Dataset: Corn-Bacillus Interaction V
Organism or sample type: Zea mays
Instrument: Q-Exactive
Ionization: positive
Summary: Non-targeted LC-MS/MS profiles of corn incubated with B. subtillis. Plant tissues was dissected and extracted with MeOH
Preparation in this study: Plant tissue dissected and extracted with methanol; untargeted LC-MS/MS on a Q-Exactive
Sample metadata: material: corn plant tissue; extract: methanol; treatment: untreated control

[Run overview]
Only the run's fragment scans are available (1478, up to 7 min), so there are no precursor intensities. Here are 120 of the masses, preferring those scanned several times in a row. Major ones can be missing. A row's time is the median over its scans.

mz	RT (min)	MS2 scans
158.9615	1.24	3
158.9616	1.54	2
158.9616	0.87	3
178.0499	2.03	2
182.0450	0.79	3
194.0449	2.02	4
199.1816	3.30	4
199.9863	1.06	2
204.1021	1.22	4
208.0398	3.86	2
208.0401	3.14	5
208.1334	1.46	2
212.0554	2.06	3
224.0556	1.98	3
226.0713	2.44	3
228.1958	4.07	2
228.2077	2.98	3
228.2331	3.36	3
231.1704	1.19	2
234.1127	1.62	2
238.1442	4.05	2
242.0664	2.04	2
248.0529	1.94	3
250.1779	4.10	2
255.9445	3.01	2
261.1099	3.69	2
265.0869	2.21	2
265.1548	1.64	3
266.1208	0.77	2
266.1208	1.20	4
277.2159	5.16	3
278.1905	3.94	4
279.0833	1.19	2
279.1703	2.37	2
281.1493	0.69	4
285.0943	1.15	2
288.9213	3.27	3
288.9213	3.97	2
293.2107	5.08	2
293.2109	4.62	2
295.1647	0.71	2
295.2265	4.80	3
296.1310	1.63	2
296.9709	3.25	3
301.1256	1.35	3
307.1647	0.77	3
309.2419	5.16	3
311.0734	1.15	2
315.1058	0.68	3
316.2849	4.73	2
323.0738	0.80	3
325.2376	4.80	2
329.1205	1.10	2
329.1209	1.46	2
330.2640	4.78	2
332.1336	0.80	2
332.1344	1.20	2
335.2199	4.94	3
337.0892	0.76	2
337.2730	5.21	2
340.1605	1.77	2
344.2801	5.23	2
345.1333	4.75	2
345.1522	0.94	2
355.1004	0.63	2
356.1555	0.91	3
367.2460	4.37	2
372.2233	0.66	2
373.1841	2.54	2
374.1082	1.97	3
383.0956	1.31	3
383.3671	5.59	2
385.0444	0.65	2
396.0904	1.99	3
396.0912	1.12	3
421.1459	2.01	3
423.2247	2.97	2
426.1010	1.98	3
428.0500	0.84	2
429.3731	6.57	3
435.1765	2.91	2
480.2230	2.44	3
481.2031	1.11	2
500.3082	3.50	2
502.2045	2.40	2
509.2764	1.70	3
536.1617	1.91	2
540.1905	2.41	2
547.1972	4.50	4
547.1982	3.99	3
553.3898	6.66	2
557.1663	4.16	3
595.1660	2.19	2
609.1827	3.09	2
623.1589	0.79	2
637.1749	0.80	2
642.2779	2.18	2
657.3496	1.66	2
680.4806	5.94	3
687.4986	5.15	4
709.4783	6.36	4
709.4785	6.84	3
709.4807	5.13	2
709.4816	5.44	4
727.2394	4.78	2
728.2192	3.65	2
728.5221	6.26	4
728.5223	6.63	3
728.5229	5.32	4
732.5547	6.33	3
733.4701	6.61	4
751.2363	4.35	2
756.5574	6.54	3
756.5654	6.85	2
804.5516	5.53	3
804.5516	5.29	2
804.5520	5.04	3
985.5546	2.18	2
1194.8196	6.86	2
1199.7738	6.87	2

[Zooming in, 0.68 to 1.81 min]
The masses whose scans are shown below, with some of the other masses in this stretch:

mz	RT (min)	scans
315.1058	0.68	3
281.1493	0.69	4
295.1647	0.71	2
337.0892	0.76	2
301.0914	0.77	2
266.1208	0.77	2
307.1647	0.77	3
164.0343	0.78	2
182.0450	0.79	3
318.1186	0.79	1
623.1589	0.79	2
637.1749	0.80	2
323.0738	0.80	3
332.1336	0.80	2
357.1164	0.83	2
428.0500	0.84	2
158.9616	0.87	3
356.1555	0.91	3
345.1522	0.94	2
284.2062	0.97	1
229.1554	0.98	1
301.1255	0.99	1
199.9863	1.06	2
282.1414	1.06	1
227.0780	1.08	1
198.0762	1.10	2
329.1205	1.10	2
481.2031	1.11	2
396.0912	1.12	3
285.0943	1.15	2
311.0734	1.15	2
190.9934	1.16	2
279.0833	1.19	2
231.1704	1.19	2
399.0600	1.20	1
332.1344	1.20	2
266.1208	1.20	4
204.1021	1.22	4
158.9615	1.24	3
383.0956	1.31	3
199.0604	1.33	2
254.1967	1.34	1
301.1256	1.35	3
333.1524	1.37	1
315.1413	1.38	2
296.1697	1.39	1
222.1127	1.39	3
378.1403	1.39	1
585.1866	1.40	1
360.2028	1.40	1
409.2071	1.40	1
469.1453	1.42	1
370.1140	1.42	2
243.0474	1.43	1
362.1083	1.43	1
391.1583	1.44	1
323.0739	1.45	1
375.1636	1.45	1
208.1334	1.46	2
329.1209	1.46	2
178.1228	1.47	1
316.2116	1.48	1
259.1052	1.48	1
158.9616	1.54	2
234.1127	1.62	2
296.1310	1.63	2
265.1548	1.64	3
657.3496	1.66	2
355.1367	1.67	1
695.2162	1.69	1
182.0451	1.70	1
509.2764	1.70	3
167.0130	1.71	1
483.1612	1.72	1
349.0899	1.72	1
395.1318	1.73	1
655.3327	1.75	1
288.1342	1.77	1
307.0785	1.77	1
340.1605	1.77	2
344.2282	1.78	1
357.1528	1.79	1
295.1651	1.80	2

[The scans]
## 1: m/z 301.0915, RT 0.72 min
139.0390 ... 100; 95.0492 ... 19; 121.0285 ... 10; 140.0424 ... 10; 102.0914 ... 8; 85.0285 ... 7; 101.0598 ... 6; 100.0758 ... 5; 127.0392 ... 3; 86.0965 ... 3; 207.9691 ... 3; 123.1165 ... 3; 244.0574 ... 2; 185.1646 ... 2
Level 3: related to the [M+H]+ ion of 2-(3-hydroxy-5-methoxyphenoxy)-6-(hydroxymethyl)oxane-3,4,5-triol, COc1cc(O)cc(OC2OC(CO)C(O)C(O)C2O)c1, with -H2 (-2.0157 Da). So [M+H]+ of C13H16O8. Treat the relationship as a lead only.
Peaks: m/z 139.0390 C7H7O3+; m/z 127.0392 C6H7O3+; m/z 121.0285 C7H5O2+; m/z 95.0492 C6H7O+; m/z 85.0285 C4H5O2+

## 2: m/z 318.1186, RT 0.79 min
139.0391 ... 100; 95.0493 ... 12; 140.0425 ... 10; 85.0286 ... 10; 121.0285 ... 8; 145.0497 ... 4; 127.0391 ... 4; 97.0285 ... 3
Appears at about the same time as scan 1, and the two masses fit one molecule, C13H16O8, as [M+H]+ there and [M+NH4]+ here. [M+NH4]+ of C13H16O8; a weak lead is Benzoic acid + 1O, O-Hex, O=C(O)c1ccc(OC2OC(CO)C(O)C(O)C2O)cc1 or something close to it. (p = 0.62).
Ranked candidates for C13H16O8 [M+NH4]+: Benzoic acid + 1O, O-Hex, O=C(O)c1ccc(OC2OC(CO)C(O)C(O)C2O)cc1 14%; glucosyl salicylate, O=C(OC1OC(CO)C(O)C(O)C1O)c1ccccc1O 4%; 1-(4-Hydroxybenzoyl)glucose, O=C(OC1OC(CO)C(O)C(O)C1O)c1ccc(O)cc1 4%; something else 78%
Peaks: m/z 145.0497 C6H9O4+; m/z 139.0391 C7H7O3+; m/z 121.0285 C7H5O2+; m/z 95.0493 C6H7O+; m/z 85.0286 C4H5O2+

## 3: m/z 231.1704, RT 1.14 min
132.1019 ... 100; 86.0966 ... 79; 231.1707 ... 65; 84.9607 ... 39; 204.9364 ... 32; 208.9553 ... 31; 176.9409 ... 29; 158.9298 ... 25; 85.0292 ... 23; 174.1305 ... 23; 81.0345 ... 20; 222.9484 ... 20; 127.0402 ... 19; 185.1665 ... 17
Likely formula C11H22N2O3 ([M+H]+, ion C11H23N2O3+). (p = 0.95). Likely class: Carboxylic acids and derivatives.
Peaks: m/z 231.1707 C11H23N2O3+ precursor; m/z 132.1019 C6H14NO2+ loss of C5H9NO; m/z 86.0966 C5H12N+; m/z 85.0292 C4H5O2+; m/z 81.0345 C5H5O+

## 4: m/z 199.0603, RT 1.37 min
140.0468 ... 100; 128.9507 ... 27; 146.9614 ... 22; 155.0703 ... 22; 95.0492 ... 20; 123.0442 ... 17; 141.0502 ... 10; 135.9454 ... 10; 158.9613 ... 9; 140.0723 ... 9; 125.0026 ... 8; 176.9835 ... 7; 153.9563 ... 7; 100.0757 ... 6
[M+H]+ of C9H10O5; a weak lead is Syringic acid, COc1cc(C(=O)O)cc(OC)c1O or something close to it. (p = 0.55).
Ranked candidates for C9H10O5 [M+H]+: Syringic acid, COc1cc(C(=O)O)cc(OC)c1O 42%; 3-Hydroxy-4,5-dimethoxybenzoic acid, COc1cc(C(=O)O)cc(O)c1OC 18%; something else 40%
Peaks: m/z 155.0703 C8H11O3+ loss of CO2; m/z 140.0468 C7H8O3+•; m/z 123.0442 C7H7O2+ loss of C2H4O3; m/z 95.0492 C6H7O+

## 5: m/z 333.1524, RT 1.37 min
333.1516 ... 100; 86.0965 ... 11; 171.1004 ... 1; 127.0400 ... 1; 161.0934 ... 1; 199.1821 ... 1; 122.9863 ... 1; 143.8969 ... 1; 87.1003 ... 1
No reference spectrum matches. No confident formula. Neutral losses: C6H10O5 to 171.1004. Small ions: 86.0965 C5H12N+. Often a marker: 86.0965 (leucine or isoleucine immonium); isomers are possible.

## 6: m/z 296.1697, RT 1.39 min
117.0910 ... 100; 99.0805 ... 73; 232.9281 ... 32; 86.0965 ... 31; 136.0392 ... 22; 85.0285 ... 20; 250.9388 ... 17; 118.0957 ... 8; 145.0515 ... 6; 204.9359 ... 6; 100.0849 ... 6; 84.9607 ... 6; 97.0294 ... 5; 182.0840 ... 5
Best ion formula, uncertain: C12H26NO7+. (p = 0.88).
Peaks: m/z 117.0910 C6H13O2+; m/z 99.0805 C6H11O+; m/z 97.0294 C5H5O2+; m/z 85.0285 C4H5O2+

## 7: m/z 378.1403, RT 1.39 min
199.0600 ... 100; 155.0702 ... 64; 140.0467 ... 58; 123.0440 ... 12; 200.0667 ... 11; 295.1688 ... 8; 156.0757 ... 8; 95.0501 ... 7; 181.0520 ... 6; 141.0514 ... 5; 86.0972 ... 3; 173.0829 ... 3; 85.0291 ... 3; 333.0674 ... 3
[M+NH4]+ of C15H20O10: Glucosyringic acid, COc1cc(C(=O)O)cc(OC)c1OC1OC(CO)C(O)C(O)C1O, or an isomer much like it. (p = 0.94).
Ranked candidates for C15H20O10 [M+NH4]+: Glucosyringic acid, COc1cc(C(=O)O)cc(OC)c1OC1OC(CO)C(O)C(O)C1O 40%; Benzoic acid + 1O, 2MeO, O-Hex, COc1cc(C(=O)OC2OC(CO)C(O)C(O)C2O)cc(OC)c1O 12%; something else 48%
Peaks: m/z 199.0600 C9H11O5+; m/z 155.0702 C8H11O3+; m/z 140.0467 C7H8O3+•; m/z 123.0440 C7H7O2+; m/z 95.0501 C6H7O+

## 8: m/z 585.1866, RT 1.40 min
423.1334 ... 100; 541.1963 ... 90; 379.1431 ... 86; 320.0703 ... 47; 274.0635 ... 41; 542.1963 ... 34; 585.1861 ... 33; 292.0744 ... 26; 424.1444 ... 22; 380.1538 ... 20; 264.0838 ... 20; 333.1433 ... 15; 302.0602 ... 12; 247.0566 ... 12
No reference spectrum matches. No confident formula. Neutral losses: CO2 to 541.1963, C6H10O5 to 423.1334.

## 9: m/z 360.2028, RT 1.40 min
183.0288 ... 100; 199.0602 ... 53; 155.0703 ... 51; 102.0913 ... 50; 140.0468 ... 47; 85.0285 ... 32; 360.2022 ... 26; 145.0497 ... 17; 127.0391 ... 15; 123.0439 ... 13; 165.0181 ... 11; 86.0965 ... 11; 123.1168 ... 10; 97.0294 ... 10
Best ion formula, uncertain: C17H30NO7+. A better scan would help confirm this. (p = 0.78).
Peaks: m/z 360.2022 C17H30NO7+ precursor; m/z 199.0602 C9H11O5+; m/z 183.0288 C8H7O5+; m/z 165.0181 C8H5O4+; m/z 155.0703 C8H11O3+; m/z 145.0497 C6H9O4+; m/z 140.0468 C7H8O3+•; m/z 127.0391 C6H7O3+; m/z 123.1168 C9H15+; m/z 123.0439 C7H7O2+; m/z 102.0913 C5H12NO+; m/z 97.0294 C5H5O2+; m/z 86.0965 C5H12N+; m/z 85.0285 C4H5O2+

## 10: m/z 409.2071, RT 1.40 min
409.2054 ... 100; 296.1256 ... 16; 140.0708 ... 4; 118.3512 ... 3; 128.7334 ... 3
Best ion formula, uncertain: C17H30N4NaO6+. A better scan would help confirm this. (p = 0.75).
Peaks: m/z 409.2054 C17H30N4NaO6+ precursor; m/z 140.0708 C7H10NO2+

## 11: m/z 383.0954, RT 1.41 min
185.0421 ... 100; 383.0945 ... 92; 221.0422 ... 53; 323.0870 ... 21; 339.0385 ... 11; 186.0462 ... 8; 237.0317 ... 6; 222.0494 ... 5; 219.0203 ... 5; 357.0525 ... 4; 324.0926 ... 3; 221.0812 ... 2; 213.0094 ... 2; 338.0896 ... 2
Comes out with scan 7, and together they fit one molecule, C15H20O10, as [M+NH4]+ there and [M+Na]+ here. That would make the ion C15H20NaO10+.
Ranked candidates for C15H20O10 [M+Na]+: Benzoic acid + 1O, 2MeO, O-Hex, COc1cc(C(=O)OC2OC(CO)C(O)C(O)C2O)cc(OC)c1O 7%; Glucosyringic acid, COc1cc(C(=O)O)cc(OC)c1OC1OC(CO)C(O)C(O)C1O 5%; something else 88%
Peaks: m/z 383.0945 C15H20NaO10+ precursor; m/z 221.0422 C9H10NaO5+; m/z 185.0421 C6H10NaO5+

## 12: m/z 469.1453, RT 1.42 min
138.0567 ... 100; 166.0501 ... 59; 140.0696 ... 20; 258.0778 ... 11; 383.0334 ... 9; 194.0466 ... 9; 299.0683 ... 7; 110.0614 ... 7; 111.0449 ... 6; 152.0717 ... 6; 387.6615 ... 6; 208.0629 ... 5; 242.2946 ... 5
Likely metal adduct ion. (p = 0.52)

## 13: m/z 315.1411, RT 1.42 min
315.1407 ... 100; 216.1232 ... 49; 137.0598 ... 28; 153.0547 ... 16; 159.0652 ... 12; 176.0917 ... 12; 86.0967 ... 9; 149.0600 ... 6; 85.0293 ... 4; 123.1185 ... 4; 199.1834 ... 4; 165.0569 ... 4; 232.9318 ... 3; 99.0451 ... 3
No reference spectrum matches. No confident formula. Small ions: 86.0967 C5H12N+. Often a marker: 86.0967 (leucine or isoleucine immonium); isomers are possible.

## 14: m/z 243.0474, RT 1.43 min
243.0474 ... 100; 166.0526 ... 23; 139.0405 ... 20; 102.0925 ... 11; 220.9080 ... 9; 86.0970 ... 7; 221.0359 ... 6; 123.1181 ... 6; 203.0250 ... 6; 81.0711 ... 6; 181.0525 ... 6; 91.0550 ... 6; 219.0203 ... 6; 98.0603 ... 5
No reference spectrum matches. No confident formula.

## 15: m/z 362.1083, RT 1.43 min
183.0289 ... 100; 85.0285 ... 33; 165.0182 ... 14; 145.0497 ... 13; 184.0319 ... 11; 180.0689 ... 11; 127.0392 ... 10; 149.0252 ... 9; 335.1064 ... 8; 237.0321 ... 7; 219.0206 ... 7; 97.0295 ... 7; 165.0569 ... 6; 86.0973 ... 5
Likely formula C14H16O10 ([M+NH4]+, ion C14H20NO10+). (p = 0.74).
Peaks: m/z 183.0289 C8H7O5+; m/z 165.0182 C8H5O4+; m/z 145.0497 C6H9O4+; m/z 127.0392 C6H7O3+; m/z 85.0285 C4H5O2+

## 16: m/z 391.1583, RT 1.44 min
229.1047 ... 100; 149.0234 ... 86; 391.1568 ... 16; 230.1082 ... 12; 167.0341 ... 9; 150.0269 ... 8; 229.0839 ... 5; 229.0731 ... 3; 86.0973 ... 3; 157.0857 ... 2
Best ion formula, uncertain: C15H28NaO10+. (p = 0.57).
Peaks: m/z 391.1568 C15H28NaO10+ precursor; m/z 229.1047 C9H18NaO5+; m/z 167.0341 C8H7O4+; m/z 149.0234 C8H5O3+

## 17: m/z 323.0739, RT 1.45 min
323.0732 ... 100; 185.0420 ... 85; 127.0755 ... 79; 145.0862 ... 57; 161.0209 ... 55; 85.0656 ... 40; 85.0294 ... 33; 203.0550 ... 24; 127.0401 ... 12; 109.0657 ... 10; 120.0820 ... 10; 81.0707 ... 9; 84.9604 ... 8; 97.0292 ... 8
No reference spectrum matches. No confident formula. Neutral losses: C6H10O5 to 161.0209. Small ions: 145.0862 C7H13O3+, 127.0755 C7H11O2+.

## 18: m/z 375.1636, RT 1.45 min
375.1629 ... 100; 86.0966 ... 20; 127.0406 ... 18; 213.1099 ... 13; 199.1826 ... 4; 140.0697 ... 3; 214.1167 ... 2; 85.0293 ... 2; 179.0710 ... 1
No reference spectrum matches. No confident formula. Neutral losses: C6H10O5 to 213.1099. Small ions: 86.0966 C5H12N+. Often a marker: 86.0966 (leucine or isoleucine immonium); isomers are possible.

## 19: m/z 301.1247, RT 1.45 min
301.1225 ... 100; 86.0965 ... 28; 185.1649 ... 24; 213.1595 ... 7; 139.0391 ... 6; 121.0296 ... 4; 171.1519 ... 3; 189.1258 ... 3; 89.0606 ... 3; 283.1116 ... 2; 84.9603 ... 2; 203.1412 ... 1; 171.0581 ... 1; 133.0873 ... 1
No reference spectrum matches. No confident formula. Small ions: 86.0965 C5H12N+. Often a marker: 86.0965 (leucine or isoleucine immonium); isomers are possible.

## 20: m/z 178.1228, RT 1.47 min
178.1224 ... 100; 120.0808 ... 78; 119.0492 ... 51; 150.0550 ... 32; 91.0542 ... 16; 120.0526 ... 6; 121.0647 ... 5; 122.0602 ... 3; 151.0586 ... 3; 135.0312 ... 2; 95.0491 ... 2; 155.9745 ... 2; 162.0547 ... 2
Likely formula C11H15NO ([M+H]+, ion C11H16NO+). (p = 0.76).
Ranked candidates for C11H15NO [M+H]+: 4-anilinopentan-2-one, CC(=O)CC(C)Nc1ccccc1 16%; something else 84%
Peaks: m/z 178.1224 C11H16NO+ precursor; m/z 122.0602 C7H8NO+ loss of C4H8; m/z 121.0647 C8H9O+ loss of C3H7N; m/z 120.0808 C8H10N+ loss of C3H6O; m/z 119.0492 C8H7O+ loss of C3H9N; m/z 91.0542 C7H7+ loss of C4H9NO

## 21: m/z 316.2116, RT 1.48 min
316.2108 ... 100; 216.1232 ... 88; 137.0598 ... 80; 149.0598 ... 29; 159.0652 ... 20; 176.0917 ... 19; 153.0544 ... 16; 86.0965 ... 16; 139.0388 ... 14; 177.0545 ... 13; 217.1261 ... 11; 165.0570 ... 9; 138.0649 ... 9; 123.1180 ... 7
Best ion formula, uncertain: C16H30NO5+. A better scan would help confirm this. (p = 0.72).
Peaks: m/z 316.2108 C16H30NO5+ precursor; m/z 216.1232 C10H18NO4+; m/z 176.0917 C7H14NO4+; m/z 159.0652 C7H11O4+; m/z 153.0544 C8H9O3+; m/z 149.0598 C9H9O2+; m/z 139.0388 C7H7O3+; m/z 137.0598 C8H9O2+; m/z 86.0965 C5H12N+

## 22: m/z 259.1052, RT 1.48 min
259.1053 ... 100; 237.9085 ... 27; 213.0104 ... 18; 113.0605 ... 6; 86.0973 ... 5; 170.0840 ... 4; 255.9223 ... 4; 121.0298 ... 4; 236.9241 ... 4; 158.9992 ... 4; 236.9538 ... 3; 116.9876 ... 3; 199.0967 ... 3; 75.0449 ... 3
Ion formula C12H16N2NaO3+; adduct and structure open. This ion alone may not settle the call.

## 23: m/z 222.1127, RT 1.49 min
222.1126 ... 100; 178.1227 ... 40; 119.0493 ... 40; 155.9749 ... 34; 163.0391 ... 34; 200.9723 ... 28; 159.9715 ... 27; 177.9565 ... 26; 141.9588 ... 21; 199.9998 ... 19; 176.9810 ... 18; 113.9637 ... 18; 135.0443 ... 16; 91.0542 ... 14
Ion formula C12H16NO3+; adduct and structure open.

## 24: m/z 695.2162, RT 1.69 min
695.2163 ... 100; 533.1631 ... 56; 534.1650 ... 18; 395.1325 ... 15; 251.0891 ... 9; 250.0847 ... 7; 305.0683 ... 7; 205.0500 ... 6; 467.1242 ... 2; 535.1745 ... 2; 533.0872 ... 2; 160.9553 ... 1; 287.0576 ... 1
Likely formula C30H40O17 ([M+Na]+, ion C30H40NaO17+). (p = 0.97).
Peaks: m/z 695.2163 C30H40NaO17+ precursor; m/z 533.1631 C24H30NaO12+; m/z 467.1242 C14H27O17+; m/z 251.0891 C11H16NaO5+; m/z 250.0847 C13H14O5+•; m/z 205.0500 C11H9O4+

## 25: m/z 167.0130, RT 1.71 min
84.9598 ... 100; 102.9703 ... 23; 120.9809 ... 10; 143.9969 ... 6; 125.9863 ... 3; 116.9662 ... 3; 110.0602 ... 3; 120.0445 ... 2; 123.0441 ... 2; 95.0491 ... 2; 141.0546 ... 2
Likely inorganic or metal-containing ion. (p = 0.80)

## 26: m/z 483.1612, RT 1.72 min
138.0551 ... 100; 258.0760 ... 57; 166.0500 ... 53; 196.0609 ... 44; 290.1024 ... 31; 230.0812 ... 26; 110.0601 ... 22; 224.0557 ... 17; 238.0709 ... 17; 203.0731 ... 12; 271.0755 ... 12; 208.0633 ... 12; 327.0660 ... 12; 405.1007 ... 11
Best ion formula, uncertain: C21H27N2O11+. (p = 0.62).
Peaks: m/z 327.0660 C9H15N2O11+; m/z 290.1024 C15H16NO5+; m/z 271.0755 C19H11O2+; m/z 258.0760 C14H12NO4+; m/z 238.0709 C11H12NO5+; m/z 230.0812 C13H12NO3+; m/z 224.0557 C10H10NO5+; m/z 208.0633 C13H8N2O+•; m/z 203.0731 C15H9N+•; m/z 196.0609 C9H10NO4+; m/z 166.0500 C8H8NO3+; m/z 138.0551 C7H8NO2+; m/z 110.0601 C6H8NO+

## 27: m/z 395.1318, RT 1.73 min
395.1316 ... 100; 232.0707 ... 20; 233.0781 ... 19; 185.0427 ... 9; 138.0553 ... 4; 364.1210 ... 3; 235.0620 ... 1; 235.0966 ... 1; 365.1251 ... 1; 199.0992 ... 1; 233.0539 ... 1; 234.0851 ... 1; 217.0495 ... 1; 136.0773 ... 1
[M+Na]+ of C17H24O9; a weak lead is Syringin, COc1cc(C=CCO)cc(OC)c1OC1OC(CO)C(O)C(O)C1O or something close to it. (p = 0.66).
Peaks: m/z 395.1316 C17H24NaO9+ precursor; m/z 235.0966 C13H15O4+; m/z 233.0781 C11H14NaO4+; m/z 232.0707 C11H13NaO4+•; m/z 185.0427 C6H10NaO5+

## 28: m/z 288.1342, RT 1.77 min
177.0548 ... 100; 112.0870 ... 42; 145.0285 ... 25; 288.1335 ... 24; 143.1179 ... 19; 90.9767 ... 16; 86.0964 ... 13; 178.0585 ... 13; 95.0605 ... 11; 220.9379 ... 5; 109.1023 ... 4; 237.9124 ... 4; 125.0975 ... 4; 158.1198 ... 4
Ion formula C15H18N3O3+; adduct and structure open. (p = 1.00).
Peaks: m/z 288.1335 C15H18N3O3+ precursor; m/z 177.0548 C10H9O3+; m/z 145.0285 C9H5O2+; m/z 112.0870 C5H10N3+; m/z 95.0605 C5H7N2+; m/z 86.0964 C5H12N+

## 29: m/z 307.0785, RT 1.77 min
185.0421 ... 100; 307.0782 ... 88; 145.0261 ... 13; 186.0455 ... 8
Likely formula C13H16O7 ([M+Na]+, ion C13H16NaO7+). (p = 0.97).
Ranked candidates for C13H16O7 [M+Na]+: Benzoyl-beta-D-glucoside, O=C(OC1OC(CO)C(O)C(O)C1O)c1ccccc1 28%; Helicin, O=Cc1ccccc1OC1OC(CO)C(O)C(O)C1O 21%; Helicid, O=Cc1ccc(OC2OC(CO)C(O)C(O)C2O)cc1 4%; something else 47%
Peaks: m/z 307.0782 C13H16NaO7+ precursor; m/z 185.0421 C6H10NaO5+; m/z 145.0261 C7H6NaO2+

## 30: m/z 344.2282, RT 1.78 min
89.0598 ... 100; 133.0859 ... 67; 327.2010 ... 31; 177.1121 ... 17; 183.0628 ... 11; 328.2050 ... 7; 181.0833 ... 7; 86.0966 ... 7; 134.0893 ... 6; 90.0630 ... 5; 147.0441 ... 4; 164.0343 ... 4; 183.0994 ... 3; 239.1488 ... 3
C14H30O8, seen as [M+NH4]+; assigned to heptaethylene glycol, OCCOCCOCCOCCOCCOCCOCCO. (p = 0.95).
Ranked candidates for C14H30O8 [M+NH4]+: heptaethylene glycol, OCCOCCOCCOCCOCCOCCOCCO 95%; something else 5%
Peaks: m/z 327.2010 C14H31O8+ loss of NH3; m/z 177.1121 C8H17O4+ (piece *CCOCCOCCOCCO); m/z 147.0441 C9H7O2+; m/z 133.0859 C6H13O3+ (piece *CCOCCOCCO); m/z 89.0598 C4H9O2+ (piece *CCOCCO)

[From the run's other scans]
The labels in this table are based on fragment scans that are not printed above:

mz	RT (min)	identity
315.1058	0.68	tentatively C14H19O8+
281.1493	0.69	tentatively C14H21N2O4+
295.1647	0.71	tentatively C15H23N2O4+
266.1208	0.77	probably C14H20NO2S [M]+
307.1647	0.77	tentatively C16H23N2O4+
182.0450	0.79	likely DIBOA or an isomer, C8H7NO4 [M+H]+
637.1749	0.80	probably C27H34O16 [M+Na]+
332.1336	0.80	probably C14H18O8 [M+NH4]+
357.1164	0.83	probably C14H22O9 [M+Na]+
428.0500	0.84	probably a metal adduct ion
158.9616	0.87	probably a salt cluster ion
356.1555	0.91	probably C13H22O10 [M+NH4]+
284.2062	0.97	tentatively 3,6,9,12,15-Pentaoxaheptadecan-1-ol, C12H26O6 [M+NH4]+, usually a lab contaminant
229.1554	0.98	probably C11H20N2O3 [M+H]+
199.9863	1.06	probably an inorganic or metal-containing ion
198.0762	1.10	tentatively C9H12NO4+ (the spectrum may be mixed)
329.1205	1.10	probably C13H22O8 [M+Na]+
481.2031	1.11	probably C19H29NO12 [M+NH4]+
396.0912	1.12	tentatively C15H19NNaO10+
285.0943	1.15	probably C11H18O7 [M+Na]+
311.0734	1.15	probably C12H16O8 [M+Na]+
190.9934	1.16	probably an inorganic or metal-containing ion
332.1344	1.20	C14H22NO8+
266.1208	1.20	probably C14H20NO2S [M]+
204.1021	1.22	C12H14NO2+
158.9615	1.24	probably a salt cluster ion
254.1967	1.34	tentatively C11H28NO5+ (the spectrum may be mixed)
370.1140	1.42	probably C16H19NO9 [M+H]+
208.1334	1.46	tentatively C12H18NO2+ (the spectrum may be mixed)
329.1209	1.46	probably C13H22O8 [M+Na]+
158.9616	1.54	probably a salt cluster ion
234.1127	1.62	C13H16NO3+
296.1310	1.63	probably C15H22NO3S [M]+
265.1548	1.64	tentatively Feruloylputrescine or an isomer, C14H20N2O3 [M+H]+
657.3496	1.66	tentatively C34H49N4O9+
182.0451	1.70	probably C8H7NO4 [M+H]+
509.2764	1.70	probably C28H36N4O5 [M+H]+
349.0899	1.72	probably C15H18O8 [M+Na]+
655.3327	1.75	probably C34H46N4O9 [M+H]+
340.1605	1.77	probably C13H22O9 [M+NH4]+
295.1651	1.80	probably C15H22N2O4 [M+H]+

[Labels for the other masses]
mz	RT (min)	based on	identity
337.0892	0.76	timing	probably [M+Na]+ of the molecule that gives 332.1336 (C14H18O8)
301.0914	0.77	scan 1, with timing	probably [M+H]+ of the molecule that gives 318.1186 (tentatively Benzoic acid + 1O, O-Hex or an isomer)
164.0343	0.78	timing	probably [M+H-H2O]+ of the molecule that gives 182.0450 (likely DIBOA or an isomer)
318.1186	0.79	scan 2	tentatively Benzoic acid + 1O, O-Hex or an isomer, C13H16O8 [M+NH4]+
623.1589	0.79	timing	probably [2M+Na]+ of the molecule that gives 318.1186 (tentatively Benzoic acid + 1O, O-Hex or an isomer)
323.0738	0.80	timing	probably [M+Na]+ of the molecule that gives 318.1186 (tentatively Benzoic acid + 1O, O-Hex or an isomer)
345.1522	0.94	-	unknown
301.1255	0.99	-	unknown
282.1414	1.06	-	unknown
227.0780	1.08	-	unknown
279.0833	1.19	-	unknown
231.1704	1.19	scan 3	probably C11H22N2O3 [M+H]+
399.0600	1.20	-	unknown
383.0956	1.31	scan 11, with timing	probably [M+Na]+ of the molecule that gives 378.1403 (Glucosyringic acid or an isomer)
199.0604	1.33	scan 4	tentatively Syringic acid or an isomer, C9H10O5 [M+H]+
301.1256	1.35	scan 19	unknown
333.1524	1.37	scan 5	unknown
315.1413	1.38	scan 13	unknown
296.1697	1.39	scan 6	tentatively C12H26NO7+
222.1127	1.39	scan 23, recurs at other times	probably C12H16NO3+ (perhaps background, or a peak's tail)
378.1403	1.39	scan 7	Glucosyringic acid or an isomer, C15H20O10 [M+NH4]+
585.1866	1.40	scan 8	unknown
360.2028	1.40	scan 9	tentatively C17H30NO7+
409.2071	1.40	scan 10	tentatively C17H30N4NaO6+
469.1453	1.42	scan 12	probably a metal adduct ion
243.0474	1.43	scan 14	unknown
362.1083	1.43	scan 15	probably C14H16O10 [M+NH4]+
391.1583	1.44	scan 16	tentatively C15H28NaO10+
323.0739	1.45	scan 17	unknown
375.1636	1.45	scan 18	unknown
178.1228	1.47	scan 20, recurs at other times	probably C11H15NO [M+H]+ (perhaps background, or a peak's tail)
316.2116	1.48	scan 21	tentatively C16H30NO5+
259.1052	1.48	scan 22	probably C12H16N2NaO3+
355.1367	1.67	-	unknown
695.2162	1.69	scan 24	probably C30H40O17 [M+Na]+
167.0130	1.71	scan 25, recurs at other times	probably an inorganic or metal-containing ion (perhaps background, or a peak's tail)
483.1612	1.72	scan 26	tentatively C21H27N2O11+
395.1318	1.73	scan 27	tentatively Syringin or an isomer, C17H24O9 [M+Na]+
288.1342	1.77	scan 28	C15H18N3O3+
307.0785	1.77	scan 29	probably C13H16O7 [M+Na]+
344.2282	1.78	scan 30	heptaethylene glycol, C14H30O8 [M+NH4]+, usually a lab contaminant
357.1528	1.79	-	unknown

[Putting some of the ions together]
- At 0.79 min, 2 masses probably come from one molecule, likely DIBOA or an isomer (C8H7NO4): 182.0450 [M+H]+ and 164.0343 [M+H-H2O]+.
- At 0.79 min, 4 masses probably come from one molecule, tentatively Benzoic acid + 1O, O-Hex or an isomer (C13H16O8): 318.1186 [M+NH4]+, 301.0914 [M+H]+, 323.0738 [M+Na]+ and 623.1589 [2M+Na]+.
- At 0.80 min, 2 masses probably come from one molecule, C14H18O8: 332.1336 [M+NH4]+ and 337.0892 [M+Na]+.
- At 1.39 min, 2 masses probably come from one molecule, Glucosyringic acid or an isomer (C15H20O10): 378.1403 [M+NH4]+ and 383.0956 [M+Na]+.